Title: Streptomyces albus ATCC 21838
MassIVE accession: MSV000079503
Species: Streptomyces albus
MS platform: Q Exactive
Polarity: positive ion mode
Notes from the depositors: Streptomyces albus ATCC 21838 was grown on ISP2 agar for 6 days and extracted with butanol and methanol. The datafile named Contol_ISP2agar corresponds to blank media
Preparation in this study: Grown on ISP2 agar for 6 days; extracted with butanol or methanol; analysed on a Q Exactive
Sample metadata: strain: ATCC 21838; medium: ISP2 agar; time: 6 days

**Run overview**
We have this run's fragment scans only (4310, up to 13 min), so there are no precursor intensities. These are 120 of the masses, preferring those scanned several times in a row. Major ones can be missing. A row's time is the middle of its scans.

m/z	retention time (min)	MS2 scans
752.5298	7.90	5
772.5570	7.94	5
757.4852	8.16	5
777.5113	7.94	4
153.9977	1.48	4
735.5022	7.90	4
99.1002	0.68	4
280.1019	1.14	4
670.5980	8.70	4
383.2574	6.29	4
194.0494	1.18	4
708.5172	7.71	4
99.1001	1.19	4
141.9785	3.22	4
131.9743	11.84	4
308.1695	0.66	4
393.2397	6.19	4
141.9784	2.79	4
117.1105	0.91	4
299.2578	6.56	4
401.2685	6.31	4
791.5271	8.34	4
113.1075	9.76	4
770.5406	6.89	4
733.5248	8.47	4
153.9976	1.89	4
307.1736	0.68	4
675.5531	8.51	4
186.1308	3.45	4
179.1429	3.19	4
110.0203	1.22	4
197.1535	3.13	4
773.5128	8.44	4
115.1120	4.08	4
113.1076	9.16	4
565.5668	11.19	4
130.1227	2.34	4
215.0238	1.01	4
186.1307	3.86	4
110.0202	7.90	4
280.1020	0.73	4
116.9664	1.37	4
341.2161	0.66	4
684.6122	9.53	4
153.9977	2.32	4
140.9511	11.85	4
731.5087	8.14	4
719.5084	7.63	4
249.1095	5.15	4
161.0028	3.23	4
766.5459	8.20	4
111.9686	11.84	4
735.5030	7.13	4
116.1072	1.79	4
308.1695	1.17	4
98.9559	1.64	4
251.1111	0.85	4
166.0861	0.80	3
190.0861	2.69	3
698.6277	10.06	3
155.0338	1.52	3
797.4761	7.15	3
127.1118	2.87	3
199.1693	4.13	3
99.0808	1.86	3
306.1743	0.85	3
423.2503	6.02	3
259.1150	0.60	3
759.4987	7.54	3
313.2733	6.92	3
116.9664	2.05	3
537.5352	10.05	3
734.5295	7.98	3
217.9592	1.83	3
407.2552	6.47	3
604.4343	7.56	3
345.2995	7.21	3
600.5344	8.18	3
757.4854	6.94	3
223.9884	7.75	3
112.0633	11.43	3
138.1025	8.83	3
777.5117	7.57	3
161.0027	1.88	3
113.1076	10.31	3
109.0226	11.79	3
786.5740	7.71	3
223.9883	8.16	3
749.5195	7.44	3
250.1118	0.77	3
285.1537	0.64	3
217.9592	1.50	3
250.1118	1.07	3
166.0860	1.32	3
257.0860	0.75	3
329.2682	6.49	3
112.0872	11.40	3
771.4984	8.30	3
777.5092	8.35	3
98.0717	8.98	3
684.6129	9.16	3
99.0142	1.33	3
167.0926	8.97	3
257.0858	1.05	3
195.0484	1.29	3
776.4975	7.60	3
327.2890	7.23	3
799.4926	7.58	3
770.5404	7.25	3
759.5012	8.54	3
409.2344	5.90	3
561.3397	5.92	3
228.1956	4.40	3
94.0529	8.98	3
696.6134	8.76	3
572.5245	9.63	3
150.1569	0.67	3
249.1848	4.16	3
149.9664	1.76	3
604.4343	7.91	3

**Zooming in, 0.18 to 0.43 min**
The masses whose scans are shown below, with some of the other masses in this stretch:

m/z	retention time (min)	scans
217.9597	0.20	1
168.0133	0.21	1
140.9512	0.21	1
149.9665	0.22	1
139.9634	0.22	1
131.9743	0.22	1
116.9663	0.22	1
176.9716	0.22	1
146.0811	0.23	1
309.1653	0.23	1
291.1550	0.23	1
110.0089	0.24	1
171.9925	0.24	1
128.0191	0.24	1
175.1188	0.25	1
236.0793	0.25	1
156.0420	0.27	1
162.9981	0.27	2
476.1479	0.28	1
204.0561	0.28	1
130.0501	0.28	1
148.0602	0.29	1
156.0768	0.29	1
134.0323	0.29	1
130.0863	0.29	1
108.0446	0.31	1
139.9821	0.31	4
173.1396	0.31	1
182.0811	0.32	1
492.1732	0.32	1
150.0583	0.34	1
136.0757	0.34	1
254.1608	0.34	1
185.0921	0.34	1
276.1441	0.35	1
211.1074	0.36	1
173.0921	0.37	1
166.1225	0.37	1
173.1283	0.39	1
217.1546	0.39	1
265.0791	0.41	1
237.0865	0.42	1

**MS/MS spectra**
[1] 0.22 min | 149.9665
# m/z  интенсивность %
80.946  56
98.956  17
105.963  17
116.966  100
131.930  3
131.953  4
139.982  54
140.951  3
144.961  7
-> Reads as inorganic or metal-containing ion. Confidence 0.80.

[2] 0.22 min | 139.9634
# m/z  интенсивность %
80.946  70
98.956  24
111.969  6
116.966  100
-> Reads as inorganic or metal-containing ion. Confidence 0.80.

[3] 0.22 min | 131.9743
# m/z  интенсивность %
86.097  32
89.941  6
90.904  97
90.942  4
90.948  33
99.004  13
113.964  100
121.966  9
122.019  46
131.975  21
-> Reads as inorganic or metal-containing ion. Confidence 0.80.

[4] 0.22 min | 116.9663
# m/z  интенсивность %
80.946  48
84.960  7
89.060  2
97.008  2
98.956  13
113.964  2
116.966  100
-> Reads as inorganic or metal-containing ion. Confidence 0.80.

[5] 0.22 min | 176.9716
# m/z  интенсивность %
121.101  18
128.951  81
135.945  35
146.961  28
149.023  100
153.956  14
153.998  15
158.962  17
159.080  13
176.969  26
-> Reads as inorganic or metal-containing ion. Confidence 0.80.

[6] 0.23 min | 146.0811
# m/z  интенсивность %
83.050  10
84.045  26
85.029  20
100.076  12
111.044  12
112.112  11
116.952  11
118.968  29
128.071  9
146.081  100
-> Composition C6H12NO3+; not identified further. Confidence 0.98.
Fragment ions: 146.081 precursor | 128.071 C6H10NO2+ | 111.044 C6H7O2+ | 100.076 C5H10NO+ | 85.029 C4H5O2+ | 84.045 C4H6NO+ | 83.050 C5H7O+

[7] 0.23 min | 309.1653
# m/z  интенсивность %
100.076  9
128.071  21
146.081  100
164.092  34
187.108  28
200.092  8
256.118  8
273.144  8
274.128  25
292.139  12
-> Ion C12H25N2O7+, likely [M+H]+ of C12H24N2O7; structure open. Confidence 0.95.
Candidates for C12H24N2O7 [M+H]+, with the chance of each: CC1OC(OC2C(O)OC(C)C(N)C2O)C(O)C(O)C1N 14% | CC1OC(OC2C(N)C(O)OC(C)C2O)C(N)C(O)C1O (in silico) 4% | other 82%
Fragment ions: 292.139 C12H22NO7+ | 274.128 C12H20NO6+ | 273.144 C12H21N2O5+ | 256.118 C12H18NO5+ | 200.092 C9H14NO4+ | 187.108 C8H15N2O3+ | 164.092 C6H14NO4+ | 146.081 C6H12NO3+ | 128.071 C6H10NO2+ | 100.076 C5H10NO+

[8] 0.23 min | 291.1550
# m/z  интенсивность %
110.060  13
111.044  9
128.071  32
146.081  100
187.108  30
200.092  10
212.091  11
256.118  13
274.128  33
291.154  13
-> Appears at about the same time as scan 7, and the two masses fit one molecule, C12H24N2O7, as [M+H]+ there and [M+H-H2O]+ here. So this ion is probably C12H23N2O6+.
Fragment ions: 291.154 precursor | 274.128 C12H20NO6+ | 256.118 C12H18NO5+ | 212.091 C10H14NO4+ | 200.092 C9H14NO4+ | 187.108 C8H15N2O3+ | 146.081 C6H12NO3+ | 128.071 C6H10NO2+ | 111.044 C6H7O2+ | 110.060 C6H8NO+

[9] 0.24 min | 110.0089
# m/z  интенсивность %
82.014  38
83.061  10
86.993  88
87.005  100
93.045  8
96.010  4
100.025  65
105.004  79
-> Probably not a sample metabolite as such: magnesium adduct ion, MgC3H4NO2+. Confidence 0.79.

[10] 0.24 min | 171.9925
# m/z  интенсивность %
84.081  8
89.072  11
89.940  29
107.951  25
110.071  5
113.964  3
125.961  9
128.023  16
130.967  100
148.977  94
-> Reads as inorganic or metal-containing ion. Confidence 0.80.

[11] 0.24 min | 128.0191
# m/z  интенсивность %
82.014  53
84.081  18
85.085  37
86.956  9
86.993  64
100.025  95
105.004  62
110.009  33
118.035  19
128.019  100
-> Probably not a sample metabolite as such: magnesium adduct ion, MgC3H6NO3+. Confidence 0.73.

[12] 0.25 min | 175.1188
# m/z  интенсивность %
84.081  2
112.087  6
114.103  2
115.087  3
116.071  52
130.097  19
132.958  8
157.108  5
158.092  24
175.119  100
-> Likely Arginine, NC(N)=NCCCC(N)C(=O)O (C6H14N4O2, [M+H]+). Confidence 0.87. Class: Carboxylic acids and derivatives.
Candidates for C6H14N4O2 [M+H]+, with the chance of each: Arginine, NC(N)=NCCCC(N)C(=O)O 87% | other 13%
Fragment ions: 175.119 precursor | 158.092 C6H12N3O2+ | 157.108 C6H13N4O+ | 130.097 C5H12N3O+ | 116.071 C5H10NO2+ (piece *CCCC(N)C(=O)O) | 115.087 C5H11N2O+ | 112.087 C5H10N3+

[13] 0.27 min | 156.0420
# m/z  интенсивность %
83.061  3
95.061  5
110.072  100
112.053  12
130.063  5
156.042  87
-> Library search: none. No confident formula. Neutral losses: CO2 to 112.053.

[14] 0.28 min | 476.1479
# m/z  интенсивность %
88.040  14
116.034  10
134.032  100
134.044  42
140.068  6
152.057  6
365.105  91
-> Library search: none. No confident formula. By mass alone: 116.034 C4H6NO3+, 88.040 C3H6NO2+.

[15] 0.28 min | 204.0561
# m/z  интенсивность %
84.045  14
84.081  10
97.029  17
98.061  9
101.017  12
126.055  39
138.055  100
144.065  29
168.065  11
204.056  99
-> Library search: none. No confident formula. By mass alone: 144.065 C6H10NO3+, 126.055 C6H8NO2+, 84.081 C5H10N+.

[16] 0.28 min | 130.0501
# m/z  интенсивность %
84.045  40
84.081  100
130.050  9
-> Composition C5H8NO3+; not identified further. Much of the strong signal is not assigned to this ion.

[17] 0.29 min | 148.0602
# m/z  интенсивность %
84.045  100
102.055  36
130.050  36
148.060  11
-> Best structure, with high confidence: glutamic acid, NC(CCC(=O)O)C(=O)O (C5H9NO4, [M+H]+). Confidence 0.93. Class: Carboxylic acids and derivatives.
Candidates for C5H9NO4 [M+H]+, with the chance of each: glutamic acid, NC(CCC(=O)O)C(=O)O 93% | other 7%
Fragment ions: 148.060 precursor | 130.050 C5H8NO3+ | 102.055 C4H8NO2+ | 84.045 C4H6NO+

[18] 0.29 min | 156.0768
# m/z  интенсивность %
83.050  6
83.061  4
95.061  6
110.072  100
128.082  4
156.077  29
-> Likely histidine, NC(Cc1c[nH]cn1)C(=O)O (C6H9N3O2, [M+H]+). Confidence 0.87.
Candidates for C6H9N3O2 [M+H]+, with the chance of each: histidine, NC(Cc1c[nH]cn1)C(=O)O 87% | other 13%
Fragment ions: 156.077 precursor | 128.082 C5H10N3O+ | 110.072 C5H8N3+ histidine immonium | 95.061 C5H7N2+ | 83.050 C5H7O+

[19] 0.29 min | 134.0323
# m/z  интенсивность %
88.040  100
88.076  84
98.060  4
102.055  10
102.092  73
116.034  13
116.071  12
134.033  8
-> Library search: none. No confident formula. By mass alone: 88.040 C3H6NO2+.

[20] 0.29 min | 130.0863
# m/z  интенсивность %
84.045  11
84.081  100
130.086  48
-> Ion C6H12NO2+, likely [M+H]+ of C6H11NO2; structure open. Confidence 0.79. Class: Carboxylic acids and derivatives.
Fragment ions: 130.086 precursor | 84.081 C5H10N+ | 84.045 C4H6NO+

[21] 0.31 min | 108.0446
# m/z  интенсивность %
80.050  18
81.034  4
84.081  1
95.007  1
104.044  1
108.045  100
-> Ion C6H6NO+, likely [M+H]+ of C6H5NO; structure open. Confidence 0.90.
Candidates for C6H5NO [M+H]+, with the chance of each: Pyridine-3-carbaldehyde, O=Cc1cccnc1 37% | Pyridine-2-carbaldehyde, O=Cc1ccccn1 4% | Pyridine-4-carbaldehyde, O=Cc1ccncc1 4% | other 55%
Fragment ions: 108.045 precursor | 81.034 C5H5O+ | 80.050 C5H6N+

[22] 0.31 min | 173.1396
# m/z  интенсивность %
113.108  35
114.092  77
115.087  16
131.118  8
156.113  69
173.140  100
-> C7H16N4O, seen as [M+H]+. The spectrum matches Acetylagmatine, CC(=O)NCCCCN=C(N)N (MSI level 2).
Fragment ions: 173.140 precursor | 156.113 C7H14N3O+ | 131.118 C6H15N2O+ | 115.087 C5H11N2O+ | 114.092 C6H12NO+ (piece *CCCCNC(C)=O) | 113.108 C6H13N2+

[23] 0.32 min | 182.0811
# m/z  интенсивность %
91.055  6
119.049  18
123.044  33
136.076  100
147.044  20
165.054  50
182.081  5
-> [M+H]+ of Tyrosine (C9H11NO3); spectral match. NC(Cc1ccc(O)cc1)C(=O)O.
Fragment ions: 182.081 precursor | 165.054 C9H9O3+ | 147.044 C9H7O2+ | 136.076 C8H10NO+ | 123.044 C7H7O2+ | 119.049 C8H7O+ | 91.055 C7H7+

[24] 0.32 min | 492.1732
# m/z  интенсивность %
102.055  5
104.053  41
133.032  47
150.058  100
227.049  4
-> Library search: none. No confident formula.

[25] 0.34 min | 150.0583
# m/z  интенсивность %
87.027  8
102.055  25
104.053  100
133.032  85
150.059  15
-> Composition C5H12NO2S+; not identified further. Confidence 1.00. Class: Carboxylic acids and derivatives.
Fragment ions: 150.059 precursor | 133.032 C5H9O2S+ | 104.053 C4H10NS+ | 102.055 C4H8NO2+ | 87.027 C4H7S+

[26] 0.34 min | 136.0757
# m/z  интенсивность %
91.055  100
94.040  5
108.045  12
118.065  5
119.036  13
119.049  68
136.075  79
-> Composition C8H10NO+; not identified further. Possibly formed in the source. Confidence 1.00.
Fragment ions: 136.075 precursor | 119.049 C8H7O+ | 118.065 C8H8N+ | 108.045 C6H6NO+ | 91.055 C7H7+

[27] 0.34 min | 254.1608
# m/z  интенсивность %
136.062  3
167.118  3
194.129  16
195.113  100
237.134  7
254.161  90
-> Tentatively Verpacamide A, NC(N)=NCCCC1NC(=O)C2CCCN2C1=O or a related isomer (C11H19N5O2, [M+H]+). Confidence 0.60. Class: Carboxylic acids and derivatives.
Fragment ions: 254.161 precursor | 237.134 C11H17N4O2+ | 195.113 C10H15N2O2+ | 194.129 C10H16N3O+

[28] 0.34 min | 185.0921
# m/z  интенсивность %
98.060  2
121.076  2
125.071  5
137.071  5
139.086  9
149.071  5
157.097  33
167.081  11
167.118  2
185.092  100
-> Composition C8H13N2O3+; not identified further. Confidence 0.99.
Fragment ions: 185.092 precursor | 167.081 C8H11N2O2+ | 157.097 C7H13N2O2+ | 149.071 C8H9N2O+ | 139.086 C7H11N2O+ | 137.071 C7H9N2O+ | 125.071 C6H9N2O+ | 121.076 C7H9N2+ | 98.060 C5H8NO+

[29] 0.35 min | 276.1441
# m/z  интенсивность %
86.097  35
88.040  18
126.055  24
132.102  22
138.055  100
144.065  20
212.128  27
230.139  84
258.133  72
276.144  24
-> Composition C12H22NO6+; not identified further. Confidence 1.00.
Fragment ions: 276.144 precursor | 258.133 C12H20NO5+ | 230.139 C11H20NO4+ | 212.128 C11H18NO3+ | 144.065 C6H10NO3+ | 138.055 C7H8NO2+ | 132.102 C6H14NO2+ | 126.055 C6H8NO2+ | 88.040 C3H6NO2+ | 86.097 C5H12N+

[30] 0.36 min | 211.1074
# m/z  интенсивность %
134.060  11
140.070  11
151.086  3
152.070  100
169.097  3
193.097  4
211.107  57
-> [M+H]+ of C10H14N2O3; best candidate, uncertain: CC(=O)NCc1c(CO)cnc(C)c1O. Confidence 0.64. Class: Pyridines and derivatives.
Candidates for C10H14N2O3 [M+H]+, with the chance of each: CC(=O)NCc1c(CO)cnc(C)c1O 64% | CC(=O)NCc1c(C)cc(C)n(O)c1=O 4% | CC(=O)OCc1cnc(C)c(O)c1CN 4% | other 28%
Fragment ions: 211.107 precursor | 193.097 C10H13N2O2+ | 152.070 C8H10NO2+ | 140.070 C7H10NO2+ | 134.060 C8H8NO+

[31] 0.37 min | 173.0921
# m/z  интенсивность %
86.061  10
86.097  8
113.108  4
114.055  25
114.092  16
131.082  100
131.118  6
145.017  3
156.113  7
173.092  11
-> Composition C7H13N2O3+; not identified further. Confidence 0.99.
Fragment ions: 173.092 precursor | 131.082 C5H11N2O2+ | 114.092 C6H12NO+ | 114.055 C5H8NO2+ | 86.097 C5H12N+ | 86.061 C4H8NO+

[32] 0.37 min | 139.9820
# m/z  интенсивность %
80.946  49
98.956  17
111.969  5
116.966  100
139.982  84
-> Reads as inorganic or metal-containing ion. Confidence 0.80.

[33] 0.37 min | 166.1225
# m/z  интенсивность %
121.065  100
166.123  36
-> Composition C10H16NO+; not identified further. Confidence 1.00.
Fragment ions: 166.123 precursor | 121.065 C8H9O+

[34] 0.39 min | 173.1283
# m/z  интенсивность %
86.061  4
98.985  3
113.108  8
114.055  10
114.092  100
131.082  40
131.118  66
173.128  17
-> Likely N-(4-acetamidobutyl)acetamide, CC(=O)NCCCCNC(C)=O (C8H16N2O2, [M+H]+). Confidence 0.74. Class: Carboxylic acids and derivatives.
Candidates for C8H16N2O2 [M+H]+, with the chance of each: N-(4-acetamidobutyl)acetamide, CC(=O)NCCCCNC(C)=O 74% | other 26%
Fragment ions: 173.128 precursor | 131.118 C6H15N2O+ | 131.082 C5H11N2O2+ | 114.092 C6H12NO+ (piece *CCCCNC(C)=O) | 114.055 C5H8NO2+ | 113.108 C6H13N2+

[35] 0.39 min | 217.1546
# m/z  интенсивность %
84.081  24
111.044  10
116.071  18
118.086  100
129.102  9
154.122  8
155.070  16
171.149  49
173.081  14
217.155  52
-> Ion C10H21N2O3+, likely [M+H]+ of C10H20N2O3; structure open. Confidence 0.91. Class: Carboxylic acids and derivatives.
Fragment ions: 217.155 precursor | 171.149 C9H19N2O+ | 154.122 C9H16NO+ | 129.102 C6H13N2O+ | 118.086 C5H12NO2+ | 116.071 C5H10NO2+ | 111.044 C6H7O2+ | 84.081 C5H10N+

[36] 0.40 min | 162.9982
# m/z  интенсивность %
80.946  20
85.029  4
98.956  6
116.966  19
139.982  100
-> Reads as inorganic or metal-containing ion. Confidence 0.80.

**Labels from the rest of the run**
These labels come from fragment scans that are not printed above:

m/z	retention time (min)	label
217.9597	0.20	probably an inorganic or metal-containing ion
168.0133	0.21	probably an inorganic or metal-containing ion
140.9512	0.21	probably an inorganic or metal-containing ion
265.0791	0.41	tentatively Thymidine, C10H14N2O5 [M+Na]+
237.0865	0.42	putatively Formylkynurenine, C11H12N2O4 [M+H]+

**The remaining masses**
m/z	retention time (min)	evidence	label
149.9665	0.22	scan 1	probably an inorganic or metal-containing ion
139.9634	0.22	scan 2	probably an inorganic or metal-containing ion
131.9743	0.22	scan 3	probably an inorganic or metal-containing ion
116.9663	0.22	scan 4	probably an inorganic or metal-containing ion
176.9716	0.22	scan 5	probably an inorganic or metal-containing ion
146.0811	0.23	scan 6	C6H12NO3+
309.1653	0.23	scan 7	probably C12H24N2O7 [M+H]+
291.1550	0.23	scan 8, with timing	probably [M+H-H2O]+ of the molecule that gives 309.1653 (C12H24N2O7)
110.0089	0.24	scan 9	probably a magnesium adduct ion
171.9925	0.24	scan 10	probably an inorganic or metal-containing ion
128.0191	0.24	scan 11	probably a magnesium adduct ion
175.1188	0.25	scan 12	likely Arginine, C6H14N4O2 [M+H]+
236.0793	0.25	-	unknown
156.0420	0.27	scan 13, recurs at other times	unknown (perhaps background, or a peak's tail)
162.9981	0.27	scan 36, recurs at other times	probably an inorganic or metal-containing ion (perhaps background, or a peak's tail)
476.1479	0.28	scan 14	unknown
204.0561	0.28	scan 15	unknown
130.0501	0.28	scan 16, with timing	probably [M+H-H2O]+ of the molecule that gives 148.0602 (glutamic acid)
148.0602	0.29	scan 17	glutamic acid, C5H9NO4 [M+H]+
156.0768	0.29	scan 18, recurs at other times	likely histidine, C6H9N3O2 [M+H]+ (perhaps background, or a peak's tail)
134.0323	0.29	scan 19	unknown
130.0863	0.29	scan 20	probably C6H11NO2 [M+H]+
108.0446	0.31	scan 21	probably C6H5NO [M+H]+
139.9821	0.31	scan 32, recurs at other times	probably an inorganic or metal-containing ion (perhaps background, or a peak's tail)
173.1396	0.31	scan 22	putatively Acetylagmatine, C7H16N4O [M+H]+
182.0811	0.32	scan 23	putatively Tyrosine, C9H11NO3 [M+H]+
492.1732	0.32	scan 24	unknown
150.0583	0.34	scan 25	C5H12NO2S+
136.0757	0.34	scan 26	C8H10NO+
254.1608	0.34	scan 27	tentatively Verpacamide A or an isomer, C11H19N5O2 [M+H]+
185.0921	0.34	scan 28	C8H13N2O3+
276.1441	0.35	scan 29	C12H22NO6+
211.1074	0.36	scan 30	tentatively CC(=O)NCc1c(CO)cnc(C)c1O, C10H14N2O3 [M+H]+
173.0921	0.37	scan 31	C7H13N2O3+
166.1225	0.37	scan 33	C10H16NO+
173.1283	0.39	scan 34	likely N-(4-acetamidobutyl)acetamide, C8H16N2O2 [M+H]+
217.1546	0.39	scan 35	probably C10H20N2O3 [M+H]+

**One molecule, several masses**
- At 0.23 min, 2 masses probably come from one molecule, C12H24N2O7: 309.1653 [M+H]+ and 291.1550 [M+H-H2O]+.
- At 0.29 min, 2 masses probably come from one molecule, glutamic acid (C5H9NO4): 148.0602 [M+H]+ and 130.0501 [M+H-H2O]+.